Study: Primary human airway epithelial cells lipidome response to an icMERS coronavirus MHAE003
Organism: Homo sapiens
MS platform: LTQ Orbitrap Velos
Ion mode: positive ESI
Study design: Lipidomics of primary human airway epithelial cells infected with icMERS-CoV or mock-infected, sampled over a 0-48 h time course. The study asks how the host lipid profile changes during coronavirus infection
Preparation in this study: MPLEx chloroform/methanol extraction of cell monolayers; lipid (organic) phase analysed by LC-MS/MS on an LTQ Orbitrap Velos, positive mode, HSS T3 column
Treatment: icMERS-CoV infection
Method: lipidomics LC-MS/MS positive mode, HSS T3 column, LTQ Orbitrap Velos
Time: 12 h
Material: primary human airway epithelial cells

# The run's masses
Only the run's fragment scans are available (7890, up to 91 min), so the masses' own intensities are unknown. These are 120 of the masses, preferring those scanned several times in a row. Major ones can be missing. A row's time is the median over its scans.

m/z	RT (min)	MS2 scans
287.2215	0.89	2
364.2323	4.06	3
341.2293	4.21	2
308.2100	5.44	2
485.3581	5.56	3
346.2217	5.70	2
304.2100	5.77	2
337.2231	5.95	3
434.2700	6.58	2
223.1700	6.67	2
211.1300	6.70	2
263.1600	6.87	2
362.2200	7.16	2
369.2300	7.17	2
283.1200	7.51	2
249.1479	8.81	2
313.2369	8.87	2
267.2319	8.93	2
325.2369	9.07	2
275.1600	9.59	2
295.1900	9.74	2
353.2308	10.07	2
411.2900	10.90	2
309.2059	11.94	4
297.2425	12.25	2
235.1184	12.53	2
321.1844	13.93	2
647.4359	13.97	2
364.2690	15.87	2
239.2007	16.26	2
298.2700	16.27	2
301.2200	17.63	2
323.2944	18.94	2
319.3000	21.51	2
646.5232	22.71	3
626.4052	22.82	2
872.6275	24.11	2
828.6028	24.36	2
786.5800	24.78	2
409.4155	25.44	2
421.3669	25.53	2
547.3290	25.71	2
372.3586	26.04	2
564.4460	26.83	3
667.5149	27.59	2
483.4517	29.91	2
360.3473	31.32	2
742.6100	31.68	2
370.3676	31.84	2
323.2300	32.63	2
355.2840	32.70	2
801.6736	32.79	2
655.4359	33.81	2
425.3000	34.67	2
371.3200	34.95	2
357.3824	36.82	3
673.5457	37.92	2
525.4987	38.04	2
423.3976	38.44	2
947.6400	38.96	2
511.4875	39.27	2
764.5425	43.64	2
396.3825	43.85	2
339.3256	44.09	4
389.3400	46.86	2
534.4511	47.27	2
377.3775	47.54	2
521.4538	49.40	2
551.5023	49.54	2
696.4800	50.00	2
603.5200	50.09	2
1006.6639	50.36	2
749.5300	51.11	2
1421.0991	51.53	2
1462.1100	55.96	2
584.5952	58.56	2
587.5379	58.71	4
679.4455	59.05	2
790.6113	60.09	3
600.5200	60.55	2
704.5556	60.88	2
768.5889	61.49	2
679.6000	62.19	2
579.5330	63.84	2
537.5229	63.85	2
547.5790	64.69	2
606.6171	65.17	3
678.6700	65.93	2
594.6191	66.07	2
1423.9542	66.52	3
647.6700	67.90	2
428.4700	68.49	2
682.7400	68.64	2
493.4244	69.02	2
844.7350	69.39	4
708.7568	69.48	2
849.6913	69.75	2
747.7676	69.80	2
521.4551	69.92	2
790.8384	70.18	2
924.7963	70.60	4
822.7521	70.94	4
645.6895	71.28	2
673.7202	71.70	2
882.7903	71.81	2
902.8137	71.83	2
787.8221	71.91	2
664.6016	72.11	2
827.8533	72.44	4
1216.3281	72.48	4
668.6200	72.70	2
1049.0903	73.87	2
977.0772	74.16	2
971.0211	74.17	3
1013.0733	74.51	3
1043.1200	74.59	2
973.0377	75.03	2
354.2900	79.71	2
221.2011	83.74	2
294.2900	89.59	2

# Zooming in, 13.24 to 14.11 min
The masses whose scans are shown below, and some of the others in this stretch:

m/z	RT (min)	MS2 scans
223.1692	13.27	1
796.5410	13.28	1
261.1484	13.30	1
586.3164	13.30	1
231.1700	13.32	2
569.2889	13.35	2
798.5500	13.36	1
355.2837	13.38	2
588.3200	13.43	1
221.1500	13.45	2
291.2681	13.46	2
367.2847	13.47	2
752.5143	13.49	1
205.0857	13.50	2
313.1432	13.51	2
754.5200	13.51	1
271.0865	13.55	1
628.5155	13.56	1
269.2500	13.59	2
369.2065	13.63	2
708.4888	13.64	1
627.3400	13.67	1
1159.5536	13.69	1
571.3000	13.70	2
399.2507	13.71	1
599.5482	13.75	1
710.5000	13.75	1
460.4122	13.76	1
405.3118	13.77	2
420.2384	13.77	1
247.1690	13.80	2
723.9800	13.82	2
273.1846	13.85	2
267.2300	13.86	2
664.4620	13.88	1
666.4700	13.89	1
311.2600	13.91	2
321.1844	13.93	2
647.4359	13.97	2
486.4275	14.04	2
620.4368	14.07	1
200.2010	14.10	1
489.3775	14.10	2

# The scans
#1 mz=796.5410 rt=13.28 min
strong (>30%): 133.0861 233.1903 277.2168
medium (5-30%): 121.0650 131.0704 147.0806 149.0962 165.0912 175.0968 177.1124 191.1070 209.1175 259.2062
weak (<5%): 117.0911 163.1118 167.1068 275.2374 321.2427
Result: Likely formula C40H74O14 ([M+NH4]+, ion C40H78NO14+). Estimated probability 0.92.
Chance of each structure for C40H74O14 [M+NH4]+: Triton X-100.13, CC(C)(C)CC(C)(C)c1ccc(OCCOCCOCCOCCOCCOCCOCCOCCOCCOCCOCCOCCOCCO)cc1: 0.46; CCCCCCCCc1ccc(OCCOCCOCCOCCOCCOCCOCCOCCOCCOCCOCCOCCOCCO)cc1: 0.13; not listed: 0.41
Annotated peaks: m/z 121.0650 C8H9O+; m/z 131.0704 C6H11O3+; m/z 133.0861 C6H13O3+; m/z 147.0806 C10H11O+; m/z 149.0962 C10H13O+; m/z 165.0912 C10H13O2+; m/z 175.0968 C8H15O4+; m/z 177.1124 C8H17O4+; m/z 191.1070 C12H15O2+; m/z 209.1175 C12H17O3+; m/z 233.1903 C16H25O+; m/z 259.2062 C18H27O+; m/z 277.2168 C18H29O2+; m/z 321.2427 C20H33O3+

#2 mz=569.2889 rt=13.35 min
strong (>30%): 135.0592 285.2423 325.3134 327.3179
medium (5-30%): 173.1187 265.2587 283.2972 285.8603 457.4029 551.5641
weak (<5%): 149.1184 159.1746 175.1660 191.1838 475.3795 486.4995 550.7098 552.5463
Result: Tentative composition C36H41O6+. This scan alone may not settle the call. Some main peaks are unassigned, so the spectrum may be mixed.

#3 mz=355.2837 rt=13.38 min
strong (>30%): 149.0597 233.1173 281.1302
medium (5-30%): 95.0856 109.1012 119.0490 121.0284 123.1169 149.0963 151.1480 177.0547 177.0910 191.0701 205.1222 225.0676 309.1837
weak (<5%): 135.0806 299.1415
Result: By mass alone: 151.1480 C11H19+, 149.0963 C10H13O+, 123.1169 C9H15+, 109.1012 C8H13+, 95.0856 C7H11+. Formula: undetermined. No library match.

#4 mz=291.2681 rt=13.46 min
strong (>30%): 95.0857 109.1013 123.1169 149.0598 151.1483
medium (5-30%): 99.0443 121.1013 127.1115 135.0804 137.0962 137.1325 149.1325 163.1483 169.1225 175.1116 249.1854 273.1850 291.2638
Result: Tentative composition C20H35O+. Estimated probability 0.78.
Annotated peaks: m/z 95.0857 C7H11+; m/z 109.1013 C8H13+; m/z 121.1013 C9H13+; m/z 123.1169 C9H15+; m/z 127.1115 C8H15O+; m/z 135.0804 C9H11O+; m/z 137.0962 C9H13O+; m/z 137.1325 C10H17+; m/z 149.1325 C11H17+; m/z 151.1483 C11H19+; m/z 163.1483 C12H19+

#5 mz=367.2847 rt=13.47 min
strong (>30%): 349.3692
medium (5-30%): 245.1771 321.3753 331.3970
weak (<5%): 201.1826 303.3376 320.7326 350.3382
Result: Composition C22H39O4+; not identified further. This scan alone may not settle the call. Some main peaks are unassigned, so the spectrum may be mixed.

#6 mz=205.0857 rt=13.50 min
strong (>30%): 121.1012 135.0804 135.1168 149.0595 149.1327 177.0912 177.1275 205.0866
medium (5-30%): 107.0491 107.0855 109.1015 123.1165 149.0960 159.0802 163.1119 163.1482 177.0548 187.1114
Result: Composition C12H13O3+; not identified further.

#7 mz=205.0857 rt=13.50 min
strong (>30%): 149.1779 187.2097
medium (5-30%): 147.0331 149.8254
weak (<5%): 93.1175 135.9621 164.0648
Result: Composition C12H13O3+; not identified further. This scan alone may not settle the call. Some main peaks are unassigned, so the spectrum may be mixed.

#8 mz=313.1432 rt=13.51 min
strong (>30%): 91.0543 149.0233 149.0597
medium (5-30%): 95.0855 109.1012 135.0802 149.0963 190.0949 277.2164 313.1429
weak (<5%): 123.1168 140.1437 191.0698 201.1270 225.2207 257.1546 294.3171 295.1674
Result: Likely Benzyl butyl phthalate, CCCCOC(=O)c1ccccc1C(=O)OCc1ccccc1 or a close isomer (C19H20O4, [M+H]+). Estimated probability 0.70. Likely class: Benzene and substituted derivatives.
Annotated peaks: m/z 91.0543 C7H7+; m/z 95.0855 C7H11+; m/z 109.1012 C8H13+; m/z 123.1168 C9H15+; m/z 135.0802 C9H11O+; m/z 149.0233 C8H5O3+; m/z 149.0597 C9H9O2+; m/z 149.0963 C10H13O+; m/z 313.1429 C19H21O4+ precursor

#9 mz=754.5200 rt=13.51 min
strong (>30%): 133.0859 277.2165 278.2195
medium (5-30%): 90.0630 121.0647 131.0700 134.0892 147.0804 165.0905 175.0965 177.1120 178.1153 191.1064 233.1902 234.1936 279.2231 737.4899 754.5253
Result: Likely formula C38H70O13 ([M+NH4]+, ion C38H74NO13+). What was isolated is the M+2 isotope of that ion. Estimated probability 0.83.

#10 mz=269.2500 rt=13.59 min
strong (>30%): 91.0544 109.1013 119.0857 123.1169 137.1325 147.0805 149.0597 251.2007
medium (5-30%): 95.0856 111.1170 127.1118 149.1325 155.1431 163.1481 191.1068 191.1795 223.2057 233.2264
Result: Formula: undetermined. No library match.

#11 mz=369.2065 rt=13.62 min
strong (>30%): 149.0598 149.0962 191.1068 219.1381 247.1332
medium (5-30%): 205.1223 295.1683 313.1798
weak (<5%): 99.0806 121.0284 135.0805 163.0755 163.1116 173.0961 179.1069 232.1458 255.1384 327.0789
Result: Likely formula C23H28O4 ([M+H]+, ion C23H29O4+). Estimated probability 0.96.
Annotated peaks: m/z 121.0284 C7H5O2+; m/z 149.0598 C9H9O2+; m/z 149.0962 C10H13O+; m/z 163.0755 C10H11O2+; m/z 163.1116 C11H15O+; m/z 191.1068 C12H15O2+; m/z 205.1223 C13H17O2+; m/z 219.1381 C14H19O2+; m/z 247.1332 C15H19O3+; m/z 295.1683 C20H23O2+ (loss of C3H6O2); m/z 313.1798 C20H25O3+ (loss of C3H4O)

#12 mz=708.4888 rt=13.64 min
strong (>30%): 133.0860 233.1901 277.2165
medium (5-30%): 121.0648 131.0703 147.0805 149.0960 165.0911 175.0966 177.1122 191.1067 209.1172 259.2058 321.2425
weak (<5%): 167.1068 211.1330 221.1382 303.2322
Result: Likely formula C36H66O12 ([M+NH4]+, ion C36H70NO12+). Estimated probability 0.90.
Chance of each structure for C36H66O12 [M+NH4]+: Octoxynol-11, CC(C)(C)CC(C)(C)c1ccc(OCCOCCOCCOCCOCCOCCOCCOCCOCCOCCOCCO)cc1: 0.44; CCCCCCCCc1ccc(OCCOCCOCCOCCOCCOCCOCCOCCOCCOCCOCCO)cc1: 0.20; not listed: 0.36
Annotated peaks: m/z 121.0648 C8H9O+; m/z 131.0703 C6H11O3+; m/z 133.0860 C6H13O3+; m/z 147.0805 C10H11O+; m/z 149.0960 C10H13O+; m/z 165.0911 C10H13O2+; m/z 175.0966 C8H15O4+; m/z 177.1122 C8H17O4+; m/z 191.1067 C12H15O2+; m/z 209.1172 C12H17O3+; m/z 233.1901 C16H25O+; m/z 259.2058 C18H27O+; m/z 277.2165 C18H29O2+; m/z 321.2425 C20H33O3+

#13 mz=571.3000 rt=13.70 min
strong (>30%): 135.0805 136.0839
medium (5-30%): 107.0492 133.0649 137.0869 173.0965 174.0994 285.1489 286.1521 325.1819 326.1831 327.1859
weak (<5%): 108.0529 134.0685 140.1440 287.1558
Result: By mass alone: 135.0805 C9H11O+, 107.0492 C7H7O+. Formula: undetermined. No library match.

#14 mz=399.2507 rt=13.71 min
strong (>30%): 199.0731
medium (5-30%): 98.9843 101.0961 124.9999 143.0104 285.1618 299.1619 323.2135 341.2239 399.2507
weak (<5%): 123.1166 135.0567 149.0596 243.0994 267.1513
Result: Formula C18H39O7P, ion [M+H]+. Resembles Tri(butoxyethyl)phosphate (CCCCOCCOP(=O)(OCCOCCCC)OCCOCCCC) but not peak for peak; possibly an isomer. Compound class: Organic phosphoric acids and derivatives.
Annotated peaks: m/z 124.9999 C2H6O4P+; m/z 143.0104 C2H8O5P+; m/z 199.0731 C6H16O5P+; m/z 243.0994 C8H20O6P+; m/z 299.1619 C12H28O6P+; m/z 399.2507 C18H40O7P+ precursor

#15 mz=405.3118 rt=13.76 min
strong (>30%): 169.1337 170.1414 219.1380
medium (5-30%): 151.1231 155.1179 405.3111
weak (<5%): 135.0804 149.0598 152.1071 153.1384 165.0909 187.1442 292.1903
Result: Tentative composition C24H41N2O3+. This scan alone may not settle the call. Estimated probability 0.72.
Annotated peaks: m/z 151.1231 C9H15N2+; m/z 153.1384 C9H17N2+; m/z 155.1179 C8H15N2O+; m/z 169.1337 C9H17N2O+; m/z 219.1380 C14H19O2+; m/z 405.3111 C24H41N2O3+ precursor

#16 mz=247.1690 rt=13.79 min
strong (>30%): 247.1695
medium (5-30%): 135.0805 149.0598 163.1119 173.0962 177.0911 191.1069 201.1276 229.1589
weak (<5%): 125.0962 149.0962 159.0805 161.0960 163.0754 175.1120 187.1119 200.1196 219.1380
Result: Likely formula C16H22O2 ([M+H]+, ion C16H23O2+). Estimated probability 0.94.
Annotated peaks: m/z 125.0962 C8H13O+; m/z 135.0805 C9H11O+; m/z 149.0598 C9H9O2+ (loss of C7H14); m/z 149.0962 C10H13O+ (loss of C6H10O); m/z 159.0805 C11H11O+ (loss of C5H12O); m/z 161.0960 C11H13O+ (loss of C5H10O); m/z 163.0754 C10H11O2+ (loss of C6H12); m/z 163.1119 C11H15O+ (loss of C5H8O); m/z 173.0962 C12H13O+ (loss of C4H10O); m/z 175.1120 C12H15O+ (loss of C4H8O); m/z 177.0911 C11H13O2+ (loss of C5H10); m/z 187.1119 C13H15O+ (loss of C3H8O); m/z 191.1069 C12H15O2+ (loss of C4H8); m/z 200.1196 C14H16O+•; m/z 201.1276 C14H17O+ (loss of C2H6O); m/z 219.1380 C14H19O2+ (loss of C2H4); m/z 229.1589 C16H21O+ (loss of H2O); m/z 247.1695 C16H23O2+ precursor

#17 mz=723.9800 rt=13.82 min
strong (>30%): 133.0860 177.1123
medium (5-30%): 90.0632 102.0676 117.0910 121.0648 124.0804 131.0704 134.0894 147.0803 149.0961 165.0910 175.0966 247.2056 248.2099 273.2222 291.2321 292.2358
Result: By mass alone: 149.0961 C10H13O+, 133.0860 C6H13O3+, 131.0704 C6H11O3+, 121.0648 C8H9O+, 117.0910 C6H13O2+. Formula: undetermined. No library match.

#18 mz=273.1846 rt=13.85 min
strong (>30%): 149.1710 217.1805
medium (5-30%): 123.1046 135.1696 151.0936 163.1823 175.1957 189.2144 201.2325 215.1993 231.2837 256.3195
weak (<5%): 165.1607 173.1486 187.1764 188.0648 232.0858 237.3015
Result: Composition C18H25O2+; not identified further. This scan alone may not settle the call. Some main peaks are unassigned, so the spectrum may be mixed.

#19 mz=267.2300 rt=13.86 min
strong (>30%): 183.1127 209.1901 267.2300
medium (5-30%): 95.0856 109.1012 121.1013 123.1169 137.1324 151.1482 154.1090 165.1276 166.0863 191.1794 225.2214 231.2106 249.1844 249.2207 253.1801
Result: Precursor loses H2O to 249.2207, 2 H2O to 231.2106. By mass alone: 151.1482 C11H19+, 137.1324 C10H17+, 123.1169 C9H15+, 121.1013 C9H13+, 109.1012 C8H13+, 95.0856 C7H11+. Formula: undetermined. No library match.

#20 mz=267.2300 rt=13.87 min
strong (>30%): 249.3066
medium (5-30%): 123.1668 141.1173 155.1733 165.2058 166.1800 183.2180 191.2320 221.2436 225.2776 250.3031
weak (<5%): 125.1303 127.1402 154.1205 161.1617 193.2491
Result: Composition C17H31O2+; not identified further. This scan alone may not settle the call. Some main peaks are unassigned, so the spectrum may be mixed.

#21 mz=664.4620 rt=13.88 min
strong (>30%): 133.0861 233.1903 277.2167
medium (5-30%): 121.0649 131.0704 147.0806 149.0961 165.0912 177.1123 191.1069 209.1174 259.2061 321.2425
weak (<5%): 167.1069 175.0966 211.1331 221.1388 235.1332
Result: Likely formula C34H62O11 ([M+NH4]+, ion C34H66NO11+). Estimated probability 0.97. Likely class: Benzene and substituted derivatives.
Chance of each structure for C34H62O11 [M+NH4]+: Oxtoxynol-10, CC(C)(C)CC(C)(C)c1ccc(OCCOCCOCCOCCOCCOCCOCCOCCOCCOCCO)cc1: 0.47; CCCCCCCCc1ccc(OCCOCCOCCOCCOCCOCCOCCOCCOCCOCCO)cc1: 0.09; CCCCCC(C)(C)c1ccc(OCCOCCOCCOCCOCCOCCOCCOCCOCCOCCO)cc1: 0.03; not listed: 0.41
Annotated peaks: m/z 121.0649 C8H9O+; m/z 131.0704 C6H11O3+; m/z 133.0861 C6H13O3+; m/z 147.0806 C10H11O+; m/z 149.0961 C10H13O+; m/z 165.0912 C10H13O2+; m/z 175.0966 C8H15O4+; m/z 177.1123 C8H17O4+; m/z 191.1069 C12H15O2+; m/z 209.1174 C12H17O3+; m/z 233.1903 C16H25O+; m/z 259.2061 C18H27O+; m/z 277.2167 C18H29O2+; m/z 321.2425 C20H33O3+

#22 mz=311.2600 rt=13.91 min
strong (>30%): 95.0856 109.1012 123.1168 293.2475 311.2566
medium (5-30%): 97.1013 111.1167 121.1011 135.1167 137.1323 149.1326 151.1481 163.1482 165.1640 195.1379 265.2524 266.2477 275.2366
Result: Tentative composition C19H35O3+. Estimated probability 0.74.
Annotated peaks: m/z 95.0856 C7H11+; m/z 97.1013 C7H13+; m/z 109.1012 C8H13+; m/z 111.1167 C8H15+; m/z 121.1011 C9H13+; m/z 123.1168 C9H15+; m/z 135.1167 C10H15+; m/z 137.1323 C10H17+; m/z 149.1326 C11H17+; m/z 151.1481 C11H19+; m/z 163.1482 C12H19+; m/z 165.1640 C12H21+; m/z 195.1379 C12H19O2+; m/z 265.2524 C18H33O+ (loss of CH2O2); m/z 275.2366 C19H31O+ (loss of 2 H2O); m/z 293.2475 C19H33O2+ (loss of H2O); m/z 311.2566 C19H35O3+ precursor

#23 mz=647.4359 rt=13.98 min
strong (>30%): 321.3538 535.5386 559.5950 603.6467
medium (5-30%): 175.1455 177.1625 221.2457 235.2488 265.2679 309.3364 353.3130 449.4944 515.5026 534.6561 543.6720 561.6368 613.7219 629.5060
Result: Composition C34H63O11+; not identified further. This scan alone may not settle the call. Some main peaks are unassigned, so the spectrum may be mixed.

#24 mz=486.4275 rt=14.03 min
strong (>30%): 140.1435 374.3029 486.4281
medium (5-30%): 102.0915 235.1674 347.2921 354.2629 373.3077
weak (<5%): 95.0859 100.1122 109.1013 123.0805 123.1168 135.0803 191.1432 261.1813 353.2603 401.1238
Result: Tentative composition C28H52N7+. Estimated probability 0.50.
Chance of each structure for C28H51N7 [M+H]+: CCCCCCCCN(c1nc(N2CCCC2)nc(N2CCCC2)n1)C1CC(C)(C)NC(C)(C)C1: 0.22; not listed: 0.78
Annotated peaks: m/z 123.1168 C9H15+; m/z 140.1435 C9H18N+; m/z 235.1674 C11H19N6+; m/z 261.1813 C13H21N6+; m/z 347.2921 C19H35N6+; m/z 373.3077 C21H37N6+; m/z 374.3029 C20H36N7+; m/z 486.4281 C28H52N7+ precursor

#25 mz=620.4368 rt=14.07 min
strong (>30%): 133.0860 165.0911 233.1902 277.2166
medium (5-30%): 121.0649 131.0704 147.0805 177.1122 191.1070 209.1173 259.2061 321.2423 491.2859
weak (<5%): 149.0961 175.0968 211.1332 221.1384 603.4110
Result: Likely formula C32H58O10 ([M+NH4]+, ion C32H62NO10+). Estimated probability 1.00. Likely class: Benzene and substituted derivatives.
Chance of each structure for C32H58O10 [M+NH4]+: Igepal CA, CC(C)(C)CC(C)(C)c1ccc(OCCOCCOCCOCCOCCOCCOCCOCCOCCO)cc1: 0.44; CCCCCCCCc1ccc(OCCOCCOCCOCCOCCOCCOCCOCCOCCO)cc1: 0.14; not listed: 0.42
Annotated peaks: m/z 121.0649 C8H9O+; m/z 131.0704 C6H11O3+; m/z 133.0860 C6H13O3+; m/z 147.0805 C10H11O+; m/z 149.0961 C10H13O+; m/z 165.0911 C10H13O2+; m/z 175.0968 C8H15O4+; m/z 177.1122 C8H17O4+; m/z 191.1070 C12H15O2+; m/z 209.1173 C12H17O3+; m/z 221.1384 C10H21O5+; m/z 233.1902 C16H25O+; m/z 259.2061 C18H27O+; m/z 277.2166 C18H29O2+; m/z 321.2423 C20H33O3+; m/z 491.2859 C24H43O10+; m/z 603.4110 C32H59O10+ (loss of NH3)

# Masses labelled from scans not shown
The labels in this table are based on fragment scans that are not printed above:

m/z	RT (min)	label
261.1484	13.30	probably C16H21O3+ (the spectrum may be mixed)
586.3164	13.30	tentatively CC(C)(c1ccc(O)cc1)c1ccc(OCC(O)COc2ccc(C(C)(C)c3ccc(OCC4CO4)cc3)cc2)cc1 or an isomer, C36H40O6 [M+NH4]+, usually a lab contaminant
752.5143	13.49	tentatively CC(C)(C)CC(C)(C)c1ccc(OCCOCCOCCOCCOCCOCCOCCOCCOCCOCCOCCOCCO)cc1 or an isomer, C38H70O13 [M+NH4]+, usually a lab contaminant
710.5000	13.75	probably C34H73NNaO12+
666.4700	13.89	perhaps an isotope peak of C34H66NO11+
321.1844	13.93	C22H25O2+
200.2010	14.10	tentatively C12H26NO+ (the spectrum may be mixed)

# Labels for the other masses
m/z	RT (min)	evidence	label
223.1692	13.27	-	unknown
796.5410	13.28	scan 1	probably C40H74O14 [M+NH4]+
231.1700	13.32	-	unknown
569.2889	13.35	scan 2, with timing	probably [M+H]+ of the molecule that gives 586.3164 (C36H40O6), usually a lab contaminant
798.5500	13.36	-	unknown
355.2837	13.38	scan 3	unknown
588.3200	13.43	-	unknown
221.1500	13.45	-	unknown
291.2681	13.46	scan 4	tentatively C20H35O+
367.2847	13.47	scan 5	probably C22H39O4+ (the spectrum may be mixed)
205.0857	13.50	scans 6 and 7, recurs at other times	probably C12H13O3+ (perhaps background, or a peak's tail)
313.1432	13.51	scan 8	likely Benzyl butyl phthalate or an isomer, C19H20O4 [M+H]+, usually a lab contaminant
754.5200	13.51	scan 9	perhaps an isotope peak of C38H74NO13+
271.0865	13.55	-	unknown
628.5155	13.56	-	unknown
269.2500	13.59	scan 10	unknown
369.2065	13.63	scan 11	probably C23H28O4 [M+H]+
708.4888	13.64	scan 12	probably C36H66O12 [M+NH4]+
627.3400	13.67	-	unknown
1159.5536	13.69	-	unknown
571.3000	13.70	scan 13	unknown
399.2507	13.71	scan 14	tentatively Tri(butoxyethyl)phosphate or an isomer, C18H39O7P [M+H]+, usually a lab contaminant
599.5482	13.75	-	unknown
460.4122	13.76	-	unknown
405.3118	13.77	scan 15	tentatively C24H41N2O3+
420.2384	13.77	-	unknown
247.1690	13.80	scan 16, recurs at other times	probably C16H22O2 [M+H]+ (perhaps background, or a peak's tail)
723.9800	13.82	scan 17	unknown
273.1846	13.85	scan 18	probably C18H25O2+ (the spectrum may be mixed)
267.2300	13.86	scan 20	probably C17H31O2+ (the spectrum may be mixed)
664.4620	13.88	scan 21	probably C34H62O11 [M+NH4]+
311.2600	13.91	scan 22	tentatively C19H35O3+
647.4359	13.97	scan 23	probably C34H63O11+ (the spectrum may be mixed)
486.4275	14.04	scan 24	tentatively C28H52N7+
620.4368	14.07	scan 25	probably C32H58O10 [M+NH4]+
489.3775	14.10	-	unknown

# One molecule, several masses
- At 13.30 min, 2 masses probably come from one molecule, tentatively CC(C)(c1ccc(O)cc1)c1ccc(OCC(O)COc2ccc(C(C)(C)c3ccc(OCC4CO4)cc3)cc2)cc1 or an isomer (C36H40O6), usually a lab contaminant: 586.3164 [M+NH4]+ and 569.2889 [M+H]+.